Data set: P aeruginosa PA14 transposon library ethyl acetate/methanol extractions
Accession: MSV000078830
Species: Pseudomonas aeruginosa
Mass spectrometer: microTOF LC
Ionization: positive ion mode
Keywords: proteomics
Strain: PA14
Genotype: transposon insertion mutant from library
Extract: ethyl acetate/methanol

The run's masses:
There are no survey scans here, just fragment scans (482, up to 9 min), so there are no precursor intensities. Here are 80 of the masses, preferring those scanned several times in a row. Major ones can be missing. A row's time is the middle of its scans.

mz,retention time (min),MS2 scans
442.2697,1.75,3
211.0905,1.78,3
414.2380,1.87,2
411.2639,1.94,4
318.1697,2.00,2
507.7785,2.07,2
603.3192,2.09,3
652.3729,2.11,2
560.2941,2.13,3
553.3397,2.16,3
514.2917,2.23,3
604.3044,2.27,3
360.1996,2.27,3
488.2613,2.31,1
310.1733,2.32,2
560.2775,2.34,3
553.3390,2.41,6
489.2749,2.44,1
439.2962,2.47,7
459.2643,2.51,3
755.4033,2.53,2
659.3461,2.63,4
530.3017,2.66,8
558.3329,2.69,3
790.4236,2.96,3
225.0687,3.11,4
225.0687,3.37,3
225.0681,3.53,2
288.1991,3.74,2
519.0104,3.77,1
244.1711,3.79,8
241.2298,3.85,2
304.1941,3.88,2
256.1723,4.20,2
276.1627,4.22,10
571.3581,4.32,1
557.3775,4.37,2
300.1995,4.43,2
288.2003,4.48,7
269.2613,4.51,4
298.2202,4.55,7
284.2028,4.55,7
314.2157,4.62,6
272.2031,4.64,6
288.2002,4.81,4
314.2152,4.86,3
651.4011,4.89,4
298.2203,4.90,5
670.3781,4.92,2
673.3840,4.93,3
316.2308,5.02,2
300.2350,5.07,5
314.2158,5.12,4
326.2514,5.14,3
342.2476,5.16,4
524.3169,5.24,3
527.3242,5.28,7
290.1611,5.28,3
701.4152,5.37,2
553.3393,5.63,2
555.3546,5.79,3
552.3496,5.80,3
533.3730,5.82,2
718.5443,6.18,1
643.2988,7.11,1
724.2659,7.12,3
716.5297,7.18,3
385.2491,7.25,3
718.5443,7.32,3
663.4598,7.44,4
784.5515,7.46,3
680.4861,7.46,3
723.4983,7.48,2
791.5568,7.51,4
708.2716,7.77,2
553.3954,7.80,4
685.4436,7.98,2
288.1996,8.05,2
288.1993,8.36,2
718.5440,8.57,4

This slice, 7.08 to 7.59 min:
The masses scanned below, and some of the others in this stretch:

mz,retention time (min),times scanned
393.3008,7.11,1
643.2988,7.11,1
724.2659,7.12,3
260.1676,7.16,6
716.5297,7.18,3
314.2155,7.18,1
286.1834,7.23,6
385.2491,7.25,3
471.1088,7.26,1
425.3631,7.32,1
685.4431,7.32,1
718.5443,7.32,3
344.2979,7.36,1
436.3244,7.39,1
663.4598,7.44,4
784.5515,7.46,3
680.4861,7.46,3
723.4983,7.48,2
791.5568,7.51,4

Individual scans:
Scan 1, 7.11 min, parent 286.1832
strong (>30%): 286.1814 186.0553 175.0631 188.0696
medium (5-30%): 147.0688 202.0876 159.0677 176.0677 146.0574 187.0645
Reads as calcium adduct ion (CaC15H29NNa+).

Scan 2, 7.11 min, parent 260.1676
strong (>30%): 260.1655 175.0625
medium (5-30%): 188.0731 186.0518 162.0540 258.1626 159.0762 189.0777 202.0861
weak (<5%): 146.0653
Ion C16H22NO2+, likely [M+H]+ of C16H21NO2; structure open.
Peak formulas, by exact mass:
162.0540 C9H8NO2+
202.0861 C12H12NO2+
Ranked candidates for C16H21NO2 [M+H]+:
2-heptyl-3-hydroxy-4(1H)-Quinolone, CCCCCCCc1nc2ccccc2c(O)c1O, p=37%
other, p=63%

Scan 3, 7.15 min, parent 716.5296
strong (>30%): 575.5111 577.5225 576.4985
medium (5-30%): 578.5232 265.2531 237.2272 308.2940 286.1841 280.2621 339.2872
Best ion formula, uncertain: C39H75NO8P+. Class: Glycerophospholipids.
Peak formulas, by exact mass:
265.2531 C18H33O+
280.2621 C18H34NO+
308.2940 C20H38NO+
339.2872 C21H39O3+
576.4985 C36H66NO4+
577.5225 C37H69O4+

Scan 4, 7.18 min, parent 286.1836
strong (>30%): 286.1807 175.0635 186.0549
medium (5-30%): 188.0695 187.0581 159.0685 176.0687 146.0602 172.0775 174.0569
Reads as calcium adduct ion (CaC15H29NNa+).

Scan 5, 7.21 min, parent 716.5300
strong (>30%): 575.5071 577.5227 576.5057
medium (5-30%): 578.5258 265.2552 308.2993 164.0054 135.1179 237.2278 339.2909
Ion C39H75NO8P+, likely [M+H]+ of C39H74NO8P; structure open. This scan alone may not settle the call.
Peak formulas, by exact mass:
135.1179 C10H15+
265.2552 C18H33O+
339.2909 C21H39O3+
575.5071 C37H67O4+
576.5057 C33H71NO4P+
577.5227 C37H69O4+

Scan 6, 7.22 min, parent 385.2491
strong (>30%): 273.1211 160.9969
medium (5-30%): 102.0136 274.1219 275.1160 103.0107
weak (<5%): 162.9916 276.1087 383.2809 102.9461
Ion C19H37N4S2+, likely [M+H]+ of C19H36N4S2; structure open.
Peak formulas, by exact mass:
273.1211 C11H21N4S2+
Ranked candidates for C19H36N4S2 [M+H]+:
6-(dioctylamino)-1H-1,3,5-triazine-2,4-dithione, CCCCCCCCN(CCCCCCCC)c1nc(=S)[nH]c(=S)[nH]1, p=10%
6-[bis(2-ethylhexyl)amino]-1H-1,3,5-triazine-2,4-dithione, CCCCC(CC)CN(CC(CC)CCCC)c1nc(=S)[nH]c(=S)[nH]1, p=6%
other, p=84%

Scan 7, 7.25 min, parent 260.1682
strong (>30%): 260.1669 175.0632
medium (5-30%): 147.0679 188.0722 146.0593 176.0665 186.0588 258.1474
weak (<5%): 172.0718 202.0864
Ion C16H22NO2+, likely [M+H]+ of C16H21NO2; structure open.
Peak formulas, by exact mass:
146.0593 C9H8NO+
188.0722 C11H10NO2+
202.0864 C12H12NO2+
260.1669 precursor
Ranked candidates for C16H21NO2 [M+H]+:
2-heptyl-3-hydroxy-4(1H)-Quinolone, CCCCCCCc1nc2ccccc2c(O)c1O, p=24%
other, p=76%

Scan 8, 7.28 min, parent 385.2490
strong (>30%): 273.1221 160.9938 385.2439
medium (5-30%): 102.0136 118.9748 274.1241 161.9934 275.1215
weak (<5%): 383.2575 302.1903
Ion C19H37N4S2+, likely [M+H]+ of C19H36N4S2; structure open.
Peak formulas, by exact mass:
118.9748 C2H3N2S2+
273.1221 C11H21N4S2+
385.2439 precursor
Ranked candidates for C19H36N4S2 [M+H]+:
6-(dioctylamino)-1H-1,3,5-triazine-2,4-dithione, CCCCCCCCN(CCCCCCCC)c1nc(=S)[nH]c(=S)[nH]1, p=10%
6-[bis(2-ethylhexyl)amino]-1H-1,3,5-triazine-2,4-dithione, CCCCC(CC)CN(CC(CC)CCCC)c1nc(=S)[nH]c(=S)[nH]1, p=6%
other, p=84%

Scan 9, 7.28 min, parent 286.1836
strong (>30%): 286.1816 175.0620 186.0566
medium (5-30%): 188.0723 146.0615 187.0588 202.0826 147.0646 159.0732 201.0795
Reads as calcium adduct ion (CaC15H29NNa+).

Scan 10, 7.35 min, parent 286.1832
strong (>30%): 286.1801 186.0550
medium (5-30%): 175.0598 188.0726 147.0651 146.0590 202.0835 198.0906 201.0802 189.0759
Reads as calcium adduct ion (CaC17H28N+).

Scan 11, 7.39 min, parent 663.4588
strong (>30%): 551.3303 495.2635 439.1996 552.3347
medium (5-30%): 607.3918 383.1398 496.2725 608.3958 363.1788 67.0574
[M+H]+ of C42H63O4P, probably Tris(2,4-di-tert-butylphenyl)phosphate, CC(C)(C)c1ccc(OP(=O)(Oc2ccc(C(C)(C)C)cc2C(C)(C)C)Oc2ccc(C(C)(C)C)cc2C(C)(C)C)c(C(C)(C)C)c1.
Peak formulas, by exact mass:
383.1398 C22H24O4P+
439.1996 C26H32O4P+
495.2635 C30H40O4P+
551.3303 C34H48O4P+
607.3918 C38H56O4P+
Ranked candidates for C42H63O4P [M+H]+:
Tris(2,4-di-tert-butylphenyl)phosphate, CC(C)(C)c1ccc(OP(=O)(Oc2ccc(C(C)(C)C)cc2C(C)(C)C)Oc2ccc(C(C)(C)C)cc2C(C)(C)C)c(C(C)(C)C)c1, p=81%
other, p=19%

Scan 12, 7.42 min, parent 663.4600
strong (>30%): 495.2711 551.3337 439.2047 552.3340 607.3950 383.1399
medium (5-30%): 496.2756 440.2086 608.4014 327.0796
[M+H]+ of C42H63O4P, probably Tris(2,4-di-tert-butylphenyl)phosphate, CC(C)(C)c1ccc(OP(=O)(Oc2ccc(C(C)(C)C)cc2C(C)(C)C)Oc2ccc(C(C)(C)C)cc2C(C)(C)C)c(C(C)(C)C)c1.
Peak formulas, by exact mass:
383.1399 C22H24O4P+
439.2047 C26H32O4P+
495.2711 C30H40O4P+
551.3337 C34H48O4P+
607.3950 C38H56O4P+
Ranked candidates for C42H63O4P [M+H]+:
Tris(2,4-di-tert-butylphenyl)phosphate, CC(C)(C)c1ccc(OP(=O)(Oc2ccc(C(C)(C)C)cc2C(C)(C)C)Oc2ccc(C(C)(C)C)cc2C(C)(C)C)c(C(C)(C)C)c1, p=82%
other, p=18%

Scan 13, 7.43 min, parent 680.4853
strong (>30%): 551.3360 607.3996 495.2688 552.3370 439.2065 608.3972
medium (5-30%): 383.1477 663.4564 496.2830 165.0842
Elutes with scan 11, and together they fit one molecule, C42H63O4P, as [M+H]+ there and [M+NH4]+ here. That would make the ion C42H67NO4P+.
Peak formulas, by exact mass:
439.2065 C26H32O4P+
495.2688 C30H40O4P+
663.4564 C42H64O4P+

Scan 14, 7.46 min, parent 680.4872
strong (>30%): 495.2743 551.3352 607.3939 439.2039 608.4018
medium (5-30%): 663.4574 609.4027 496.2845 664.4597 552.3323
Elutes with scan 11, and the two masses fit one molecule, C42H63O4P, as [M+H]+ there and [M+NH4]+ here. The ion is then C42H67NO4P+.
Peak formulas, by exact mass:
439.2039 C26H32O4P+
607.3939 C38H56O4P+
609.4027 C38H58O4P+
663.4574 C42H64O4P+

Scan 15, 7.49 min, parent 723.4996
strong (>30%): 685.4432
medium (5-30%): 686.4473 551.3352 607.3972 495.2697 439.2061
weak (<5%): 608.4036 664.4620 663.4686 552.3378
Best ion formula, uncertain: C39H73NaO8P+. This ion alone may not settle the call. Much of the strong signal is not assigned to this ion.

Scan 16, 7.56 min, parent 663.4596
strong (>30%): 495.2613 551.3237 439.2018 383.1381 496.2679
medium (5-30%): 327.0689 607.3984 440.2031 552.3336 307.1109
[M+H]+ of C42H63O4P, probably Tris(2,4-di-tert-butylphenyl)phosphate, CC(C)(C)c1ccc(OP(=O)(Oc2ccc(C(C)(C)C)cc2C(C)(C)C)Oc2ccc(C(C)(C)C)cc2C(C)(C)C)c(C(C)(C)C)c1.
Peak formulas, by exact mass:
383.1381 C22H24O4P+
439.2018 C26H32O4P+
495.2613 C30H40O4P+
551.3237 C34H48O4P+
Ranked candidates for C42H63O4P [M+H]+:
Tris(2,4-di-tert-butylphenyl)phosphate, CC(C)(C)c1ccc(OP(=O)(Oc2ccc(C(C)(C)C)cc2C(C)(C)C)Oc2ccc(C(C)(C)C)cc2C(C)(C)C)c(C(C)(C)C)c1, p=75%
other, p=25%

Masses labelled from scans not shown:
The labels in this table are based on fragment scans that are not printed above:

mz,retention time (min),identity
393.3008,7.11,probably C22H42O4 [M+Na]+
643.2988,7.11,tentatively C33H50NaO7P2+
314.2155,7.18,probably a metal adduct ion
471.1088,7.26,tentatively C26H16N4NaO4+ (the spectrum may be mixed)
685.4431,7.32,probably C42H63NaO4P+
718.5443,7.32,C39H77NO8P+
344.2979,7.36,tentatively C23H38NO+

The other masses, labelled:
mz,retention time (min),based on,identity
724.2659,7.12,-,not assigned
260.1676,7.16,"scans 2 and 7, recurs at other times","probably C16H21NO2 [M+H]+ (perhaps background, or a peak's tail)"
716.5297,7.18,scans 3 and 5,probably C39H74NO8P [M+H]+
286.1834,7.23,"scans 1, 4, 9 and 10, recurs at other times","probably a calcium adduct ion (perhaps background, or a peak's tail)"
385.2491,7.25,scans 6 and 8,probably C19H36N4S2 [M+H]+
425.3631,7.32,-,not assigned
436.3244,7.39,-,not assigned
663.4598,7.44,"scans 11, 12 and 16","likely Tris(2,4-di-tert-butylphenyl)phosphate, C42H63O4P [M+H]+, usually a lab contaminant"
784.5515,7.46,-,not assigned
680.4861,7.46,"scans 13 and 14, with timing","probably [M+NH4]+ of the molecule that gives 663.4598 (likely Tris(2,4-di-tert-butylphenyl)phosphate), usually a lab contaminant"
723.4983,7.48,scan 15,tentatively C39H73NaO8P+ (the spectrum may be mixed)
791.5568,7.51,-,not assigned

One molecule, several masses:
- At 7.44 min, 2 masses probably come from one molecule, likely Tris(2,4-di-tert-butylphenyl)phosphate (C42H63O4P), usually a lab contaminant: 663.4598 [M+H]+ and 680.4861 [M+NH4]+.